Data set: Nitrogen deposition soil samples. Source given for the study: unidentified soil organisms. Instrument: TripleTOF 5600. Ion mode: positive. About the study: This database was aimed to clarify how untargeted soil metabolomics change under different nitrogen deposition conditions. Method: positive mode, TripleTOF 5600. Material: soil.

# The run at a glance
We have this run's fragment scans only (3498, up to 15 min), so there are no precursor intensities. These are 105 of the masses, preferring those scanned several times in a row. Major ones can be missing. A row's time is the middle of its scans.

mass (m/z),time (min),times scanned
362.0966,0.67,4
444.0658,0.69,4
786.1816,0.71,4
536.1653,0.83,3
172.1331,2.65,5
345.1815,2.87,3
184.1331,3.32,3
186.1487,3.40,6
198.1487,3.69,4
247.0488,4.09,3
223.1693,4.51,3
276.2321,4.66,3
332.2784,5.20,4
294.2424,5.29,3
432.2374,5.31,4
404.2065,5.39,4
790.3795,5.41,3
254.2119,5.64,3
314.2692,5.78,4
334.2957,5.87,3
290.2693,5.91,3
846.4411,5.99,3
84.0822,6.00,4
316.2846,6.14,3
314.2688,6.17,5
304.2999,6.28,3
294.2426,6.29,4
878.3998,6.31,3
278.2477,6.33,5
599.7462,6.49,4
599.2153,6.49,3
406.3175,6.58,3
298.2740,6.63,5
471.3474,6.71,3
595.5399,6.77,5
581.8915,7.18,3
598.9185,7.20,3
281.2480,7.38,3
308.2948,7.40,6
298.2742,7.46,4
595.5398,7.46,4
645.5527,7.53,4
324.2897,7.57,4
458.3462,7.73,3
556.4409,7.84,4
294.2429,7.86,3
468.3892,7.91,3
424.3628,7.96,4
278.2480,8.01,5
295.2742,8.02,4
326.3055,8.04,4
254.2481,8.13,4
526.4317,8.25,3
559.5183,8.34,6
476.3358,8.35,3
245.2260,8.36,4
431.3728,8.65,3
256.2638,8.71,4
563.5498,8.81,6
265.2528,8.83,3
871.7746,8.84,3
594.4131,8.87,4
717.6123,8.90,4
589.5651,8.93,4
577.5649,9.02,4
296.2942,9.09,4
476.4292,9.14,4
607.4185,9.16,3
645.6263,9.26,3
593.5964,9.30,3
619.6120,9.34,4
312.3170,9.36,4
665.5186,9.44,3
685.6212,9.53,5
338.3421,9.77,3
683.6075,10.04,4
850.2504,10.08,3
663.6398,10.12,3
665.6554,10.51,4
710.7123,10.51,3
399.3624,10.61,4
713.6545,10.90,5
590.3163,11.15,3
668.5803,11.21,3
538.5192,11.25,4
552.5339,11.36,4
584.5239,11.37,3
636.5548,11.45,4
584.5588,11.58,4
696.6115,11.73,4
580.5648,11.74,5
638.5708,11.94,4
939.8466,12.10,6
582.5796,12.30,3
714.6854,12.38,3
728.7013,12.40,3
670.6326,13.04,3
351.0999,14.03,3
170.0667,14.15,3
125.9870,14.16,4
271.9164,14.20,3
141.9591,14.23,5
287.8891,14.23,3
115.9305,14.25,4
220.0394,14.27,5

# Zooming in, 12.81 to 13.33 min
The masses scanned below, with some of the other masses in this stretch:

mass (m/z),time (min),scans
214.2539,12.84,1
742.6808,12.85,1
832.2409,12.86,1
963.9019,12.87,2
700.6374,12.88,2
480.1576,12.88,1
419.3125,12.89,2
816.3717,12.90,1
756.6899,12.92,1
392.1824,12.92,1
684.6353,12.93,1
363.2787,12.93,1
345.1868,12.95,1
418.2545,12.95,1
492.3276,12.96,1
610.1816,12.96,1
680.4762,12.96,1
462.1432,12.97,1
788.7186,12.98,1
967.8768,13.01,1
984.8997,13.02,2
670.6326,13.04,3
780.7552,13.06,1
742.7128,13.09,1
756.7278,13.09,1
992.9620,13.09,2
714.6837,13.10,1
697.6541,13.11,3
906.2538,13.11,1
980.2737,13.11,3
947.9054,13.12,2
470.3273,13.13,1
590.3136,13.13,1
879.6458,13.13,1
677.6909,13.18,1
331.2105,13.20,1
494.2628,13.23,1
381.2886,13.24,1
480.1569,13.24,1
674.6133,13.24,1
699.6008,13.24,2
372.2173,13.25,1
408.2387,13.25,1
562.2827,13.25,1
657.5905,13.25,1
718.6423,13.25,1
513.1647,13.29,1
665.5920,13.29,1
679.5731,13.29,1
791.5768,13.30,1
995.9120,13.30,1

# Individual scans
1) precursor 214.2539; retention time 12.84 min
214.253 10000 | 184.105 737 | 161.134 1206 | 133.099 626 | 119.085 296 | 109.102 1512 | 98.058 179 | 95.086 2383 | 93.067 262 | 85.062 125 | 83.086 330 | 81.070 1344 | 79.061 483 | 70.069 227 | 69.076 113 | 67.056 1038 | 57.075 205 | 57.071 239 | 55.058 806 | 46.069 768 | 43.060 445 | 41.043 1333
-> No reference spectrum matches. Candidate ion formulas, none certain: C14H32N+ 0.22. By mass alone: 57.071 C4H9+.

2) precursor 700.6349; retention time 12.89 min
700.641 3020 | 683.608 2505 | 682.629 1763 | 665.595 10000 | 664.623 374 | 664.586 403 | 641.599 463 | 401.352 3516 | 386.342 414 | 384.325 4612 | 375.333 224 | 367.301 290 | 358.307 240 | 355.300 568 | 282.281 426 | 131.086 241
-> Tentative composition C44H82N3O3+. Confidence 0.54.
Peaks: 282.281 C18H36NO+; 355.300 C25H39O+; 386.342 C26H44NO+; 401.352 C26H45N2O+; 641.599 C42H77N2O2+ (loss of C2H5NO); 665.595 C44H77N2O2+ (loss of H2O + NH3); 682.629 C44H80N3O2+ (loss of H2O); 683.608 C44H79N2O3+ (loss of NH3); 700.641 C44H82N3O3+ (precursor)

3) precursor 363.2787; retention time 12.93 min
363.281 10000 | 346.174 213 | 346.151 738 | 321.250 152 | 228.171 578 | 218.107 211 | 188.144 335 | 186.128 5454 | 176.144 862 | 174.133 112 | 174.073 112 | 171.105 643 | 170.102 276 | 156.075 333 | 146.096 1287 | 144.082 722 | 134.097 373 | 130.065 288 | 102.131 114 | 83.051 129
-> [M+H]+ of C25H34N2; a weak lead is Bis(2,6-diisopropylphenyl)carbodiimide, CC(C)c1cccc(C(C)C)c1N=C=Nc1c(C(C)C)cccc1C(C)C or something close to it. Confidence 0.68.
Peaks: 130.065 C9H8N+; 134.097 C9H12N+; 144.082 C10H10N+; 146.096 C10H12N+; 176.144 C12H18N+; 186.128 C13H16N+; 188.144 C13H18N+; 363.281 C25H35N2+ (precursor)
Ranked candidates for C25H34N2 [M+H]+: Bis(2,6-diisopropylphenyl)carbodiimide, CC(C)c1cccc(C(C)C)c1N=C=Nc1c(C(C)C)cccc1C(C)C, p=34%; N,N'-bis[2,3-di(propan-2-yl)phenyl]methanediimine, CC(C)c1cccc(N=C=Nc2cccc(C(C)C)c2C(C)C)c1C(C)C, p=5%; N,N'-bis[2,4-di(propan-2-yl)phenyl]methanediimine, CC(C)c1ccc(N=C=Nc2ccc(C(C)C)cc2C(C)C)c(C(C)C)c1, p=5%; none of these, p=56%

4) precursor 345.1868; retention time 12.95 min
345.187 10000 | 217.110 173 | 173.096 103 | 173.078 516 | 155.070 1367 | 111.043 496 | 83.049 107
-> Likely formula C15H30O7 ([M+Na]+, ion C15H30NaO7+). This ion alone may not settle the call. Confidence 0.72.
Peaks: 83.049 C5H7O+; 155.070 C8H11O3+; 173.078 C6H14NaO4+; 173.096 C12H13O+; 345.187 C15H30NaO7+ (precursor)

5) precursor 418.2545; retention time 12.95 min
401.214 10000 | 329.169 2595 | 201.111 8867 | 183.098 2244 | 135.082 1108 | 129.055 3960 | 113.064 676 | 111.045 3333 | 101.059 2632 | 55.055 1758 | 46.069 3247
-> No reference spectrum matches. Candidate ion formulas, none certain: C19H36N3O7+ 0.13. By mass alone: 55.055 C4H7+.

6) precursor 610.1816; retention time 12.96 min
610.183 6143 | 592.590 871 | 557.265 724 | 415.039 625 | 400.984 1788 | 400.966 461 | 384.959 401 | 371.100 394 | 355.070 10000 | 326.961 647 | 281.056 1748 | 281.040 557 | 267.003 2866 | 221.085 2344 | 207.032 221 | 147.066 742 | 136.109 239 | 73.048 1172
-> Likely siloxane background ion. Confidence 0.95.

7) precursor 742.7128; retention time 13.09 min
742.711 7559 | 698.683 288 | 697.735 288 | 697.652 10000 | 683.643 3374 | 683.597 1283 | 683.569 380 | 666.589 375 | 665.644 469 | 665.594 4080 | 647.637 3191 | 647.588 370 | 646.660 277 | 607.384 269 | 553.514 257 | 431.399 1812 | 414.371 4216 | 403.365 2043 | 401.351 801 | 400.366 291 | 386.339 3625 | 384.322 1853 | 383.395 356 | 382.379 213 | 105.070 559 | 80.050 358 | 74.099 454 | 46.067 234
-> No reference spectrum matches. No confident formula. Losses from the precursor: C2H7N to 697.652, C3H9N to 683.643.

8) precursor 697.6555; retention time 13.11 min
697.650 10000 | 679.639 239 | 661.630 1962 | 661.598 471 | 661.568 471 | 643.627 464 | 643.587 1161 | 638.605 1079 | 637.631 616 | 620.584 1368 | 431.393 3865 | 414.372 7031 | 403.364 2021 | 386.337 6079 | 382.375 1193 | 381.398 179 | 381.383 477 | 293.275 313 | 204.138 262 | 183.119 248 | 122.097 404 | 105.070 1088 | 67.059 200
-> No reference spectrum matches. No confident formula. By mass alone: 122.097 C8H12N+, 105.070 C8H9+.

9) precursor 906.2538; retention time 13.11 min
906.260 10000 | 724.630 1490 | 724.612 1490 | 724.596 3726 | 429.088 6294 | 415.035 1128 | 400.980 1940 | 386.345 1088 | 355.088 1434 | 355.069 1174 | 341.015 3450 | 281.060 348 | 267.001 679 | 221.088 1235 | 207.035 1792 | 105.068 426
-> Likely siloxane background ion. Confidence 0.95.

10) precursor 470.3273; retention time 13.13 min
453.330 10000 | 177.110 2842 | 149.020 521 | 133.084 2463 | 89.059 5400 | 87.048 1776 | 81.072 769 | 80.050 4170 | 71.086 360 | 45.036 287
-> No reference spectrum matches. No confident formula. By mass alone: 89.059 C4H9O2+, 80.050 C5H6N+.

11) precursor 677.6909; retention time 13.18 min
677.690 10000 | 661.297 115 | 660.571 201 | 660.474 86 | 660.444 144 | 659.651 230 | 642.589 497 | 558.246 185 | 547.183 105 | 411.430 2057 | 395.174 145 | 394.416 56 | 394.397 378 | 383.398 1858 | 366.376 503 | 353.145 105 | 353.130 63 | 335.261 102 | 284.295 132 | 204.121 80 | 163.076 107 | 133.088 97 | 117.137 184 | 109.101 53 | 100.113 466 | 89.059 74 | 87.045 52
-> Likely formula C44H88N2O2 ([M+H]+, ion C44H89N2O2+). Confidence 0.88.
Peaks: 100.113 C6H14N+; 284.295 C18H38NO+; 366.376 C24H48NO+; 383.398 C24H51N2O+; 411.430 C26H55N2O+; 677.690 C44H89N2O2+ (precursor)
Ranked candidates for C44H88N2O2 [M+H]+: CCCCCCCCCCCCCCCCCCCC(=O)NCCCCCCNC(=O)CCCCCCCCCCCCCCCCC (in silico), p=16%; none of these, p=84%

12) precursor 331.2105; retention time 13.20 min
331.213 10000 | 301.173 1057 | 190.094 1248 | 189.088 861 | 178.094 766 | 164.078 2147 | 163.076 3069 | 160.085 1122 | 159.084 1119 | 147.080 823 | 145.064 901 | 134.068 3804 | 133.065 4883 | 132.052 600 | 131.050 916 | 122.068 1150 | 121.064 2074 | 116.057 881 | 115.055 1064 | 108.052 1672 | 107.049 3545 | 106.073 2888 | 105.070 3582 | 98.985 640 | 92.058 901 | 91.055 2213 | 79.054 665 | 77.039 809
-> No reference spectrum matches. No confident formula. By mass alone: 115.055 C9H7+, 105.070 C8H9+, 91.055 C7H7+, 77.039 C6H5+.

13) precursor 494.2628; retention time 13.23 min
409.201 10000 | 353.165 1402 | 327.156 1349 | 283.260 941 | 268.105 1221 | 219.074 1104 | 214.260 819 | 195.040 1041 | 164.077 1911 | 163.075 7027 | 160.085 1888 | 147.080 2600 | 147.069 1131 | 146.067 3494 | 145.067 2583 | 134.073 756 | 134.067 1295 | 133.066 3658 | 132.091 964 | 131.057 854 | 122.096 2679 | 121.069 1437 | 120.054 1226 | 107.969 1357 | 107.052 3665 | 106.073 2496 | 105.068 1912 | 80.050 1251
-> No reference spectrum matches. No confident formula. By mass alone: 80.050 C5H6N+.

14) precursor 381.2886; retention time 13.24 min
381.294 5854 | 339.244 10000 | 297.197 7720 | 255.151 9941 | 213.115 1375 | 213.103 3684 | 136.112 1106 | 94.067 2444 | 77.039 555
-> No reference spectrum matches. Candidate ion formulas, none certain: C25H37N2O+ 0.50. If right, neutral C25H36N2O, [M+H]+. Assuming C25H37N2O+: peaks explained: 339.244 C22H31N2O+, 297.197 C19H25N2O+, 255.151 C16H19N2O+, 213.103 C13H13N2O+, 136.112 C9H14N+, 77.039 C6H5+. Losses from the precursor: C3H6 to 339.244.

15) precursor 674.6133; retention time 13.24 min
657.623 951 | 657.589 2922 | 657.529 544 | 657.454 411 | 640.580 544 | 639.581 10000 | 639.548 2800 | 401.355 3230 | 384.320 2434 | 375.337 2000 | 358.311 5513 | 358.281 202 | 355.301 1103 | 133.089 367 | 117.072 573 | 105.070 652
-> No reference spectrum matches. Candidate ion formulas, none certain: C42H80N3O3+ 0.22. Losses from the precursor: NH3 to 657.589.

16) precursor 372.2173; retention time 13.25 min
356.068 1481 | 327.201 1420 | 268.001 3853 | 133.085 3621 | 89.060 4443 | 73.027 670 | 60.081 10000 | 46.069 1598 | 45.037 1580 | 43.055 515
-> Tentative composition C22H30NO4+. This ion alone may not settle the call. Confidence 0.73.
Peaks: 43.055 C3H7+; 60.081 C3H10N+; 73.027 C3H5O2+

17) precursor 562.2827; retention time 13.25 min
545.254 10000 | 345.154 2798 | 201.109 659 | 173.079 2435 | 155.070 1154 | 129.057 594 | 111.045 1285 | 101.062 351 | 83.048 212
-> Tentative composition C26H44NO12+. Confidence 0.69.
Peaks: 111.045 C6H7O2+; 155.070 C8H11O3+; 173.079 C8H13O4+; 345.154 C16H25O8+; 545.254 C26H41O12+ (loss of NH3)

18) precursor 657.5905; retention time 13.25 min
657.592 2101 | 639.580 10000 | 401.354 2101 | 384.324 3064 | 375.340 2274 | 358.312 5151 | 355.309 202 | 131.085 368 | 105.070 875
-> Likely formula C42H76N2O3 ([M+H]+, ion C42H77N2O3+). Confidence 0.85.
Peaks: 105.070 C8H9+; 358.312 C24H40NO+; 375.340 C24H43N2O+; 384.324 C26H42NO+; 401.354 C26H45N2O+; 639.580 C42H75N2O2+ (loss of H2O); 657.592 C42H77N2O3+ (precursor)

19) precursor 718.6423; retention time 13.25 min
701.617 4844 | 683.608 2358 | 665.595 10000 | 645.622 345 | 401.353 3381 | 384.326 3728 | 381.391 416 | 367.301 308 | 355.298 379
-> Likely formula C44H80N2O4 ([M+NH4]+, ion C44H84N3O4+). Confidence 0.72.
Peaks: 384.326 C26H42NO+; 401.353 C26H45N2O+; 665.595 C44H77N2O2+ (loss of 2 H2O + NH3); 683.608 C44H79N2O3+ (loss of H2O + NH3); 701.617 C44H81N2O4+ (loss of NH3)

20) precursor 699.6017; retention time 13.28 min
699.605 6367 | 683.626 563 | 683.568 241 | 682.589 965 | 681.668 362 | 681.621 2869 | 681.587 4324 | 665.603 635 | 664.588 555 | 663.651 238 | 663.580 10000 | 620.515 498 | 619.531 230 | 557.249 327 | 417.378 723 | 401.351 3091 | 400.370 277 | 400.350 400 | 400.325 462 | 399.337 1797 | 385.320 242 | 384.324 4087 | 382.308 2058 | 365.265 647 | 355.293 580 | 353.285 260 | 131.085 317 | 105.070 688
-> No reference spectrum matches. Candidate ion formulas, none certain: C44H79N2O4+ 0.24. Losses from the precursor: H2O to 681.587, 2 H2O to 663.580. By mass alone: 105.070 C8H9+.

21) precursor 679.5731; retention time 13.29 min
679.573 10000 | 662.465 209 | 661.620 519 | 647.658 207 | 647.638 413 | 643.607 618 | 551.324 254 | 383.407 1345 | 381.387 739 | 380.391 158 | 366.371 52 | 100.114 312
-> Appears at about the same time as scan 18, and the two masses fit one molecule, C42H76N2O3, as [M+H]+ there and [M+Na]+ here. That would make the ion C42H76N2NaO3+.

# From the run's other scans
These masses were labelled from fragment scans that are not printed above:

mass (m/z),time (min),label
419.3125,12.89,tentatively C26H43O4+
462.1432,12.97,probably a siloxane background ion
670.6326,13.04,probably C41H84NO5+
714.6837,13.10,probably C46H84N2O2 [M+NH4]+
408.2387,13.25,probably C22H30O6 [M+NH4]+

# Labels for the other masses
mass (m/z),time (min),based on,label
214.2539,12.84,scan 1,unlabelled
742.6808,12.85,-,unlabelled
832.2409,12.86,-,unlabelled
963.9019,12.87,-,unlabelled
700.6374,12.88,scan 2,tentatively C44H82N3O3+
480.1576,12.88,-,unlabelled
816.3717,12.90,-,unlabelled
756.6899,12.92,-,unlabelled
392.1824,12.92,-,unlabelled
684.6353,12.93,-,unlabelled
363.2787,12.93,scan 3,"tentatively Bis(2,6-diisopropylphenyl)carbodiimide or an isomer, C25H34N2 [M+H]+, usually a lab contaminant"
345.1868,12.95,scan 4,probably C15H30O7 [M+Na]+
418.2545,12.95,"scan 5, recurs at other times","unlabelled (perhaps background, or a peak's tail)"
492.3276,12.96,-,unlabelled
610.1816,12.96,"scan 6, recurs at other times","probably a siloxane background ion (perhaps background, or a peak's tail)"
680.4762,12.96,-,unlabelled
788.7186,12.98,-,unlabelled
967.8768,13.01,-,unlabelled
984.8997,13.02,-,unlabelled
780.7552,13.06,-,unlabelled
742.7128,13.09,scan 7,unlabelled
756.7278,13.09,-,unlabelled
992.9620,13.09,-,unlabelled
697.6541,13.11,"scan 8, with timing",probably [M+H]+ of the molecule that gives 714.6837 (C46H84N2O2)
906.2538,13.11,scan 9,probably a siloxane background ion
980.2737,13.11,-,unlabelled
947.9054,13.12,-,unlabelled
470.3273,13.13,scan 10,unlabelled
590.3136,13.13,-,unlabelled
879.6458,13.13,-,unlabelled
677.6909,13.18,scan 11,probably C44H88N2O2 [M+H]+
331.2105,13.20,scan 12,unlabelled
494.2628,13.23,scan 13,unlabelled
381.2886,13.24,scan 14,unlabelled
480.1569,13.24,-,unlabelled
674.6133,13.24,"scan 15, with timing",probably [M+NH4]+ of the molecule that gives 657.5905 (C42H76N2O3)
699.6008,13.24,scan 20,unlabelled
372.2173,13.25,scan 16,tentatively C22H30NO4+
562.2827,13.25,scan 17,tentatively C26H44NO12+
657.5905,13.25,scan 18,probably C42H76N2O3 [M+H]+
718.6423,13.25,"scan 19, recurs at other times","probably C44H80N2O4 [M+NH4]+ (perhaps background, or a peak's tail)"
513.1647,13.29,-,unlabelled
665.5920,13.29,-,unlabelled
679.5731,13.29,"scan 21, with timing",probably [M+Na]+ of the molecule that gives 657.5905 (C42H76N2O3)
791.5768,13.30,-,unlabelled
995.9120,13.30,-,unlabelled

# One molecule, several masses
- At 13.10 min, 2 masses probably come from one molecule, C46H84N2O2: 714.6837 [M+NH4]+ and 697.6541 [M+H]+.
- At 13.25 min, 3 masses probably come from one molecule, C42H76N2O3: 657.5905 [M+H]+, 679.5731 [M+Na]+ and 674.6133 [M+NH4]+.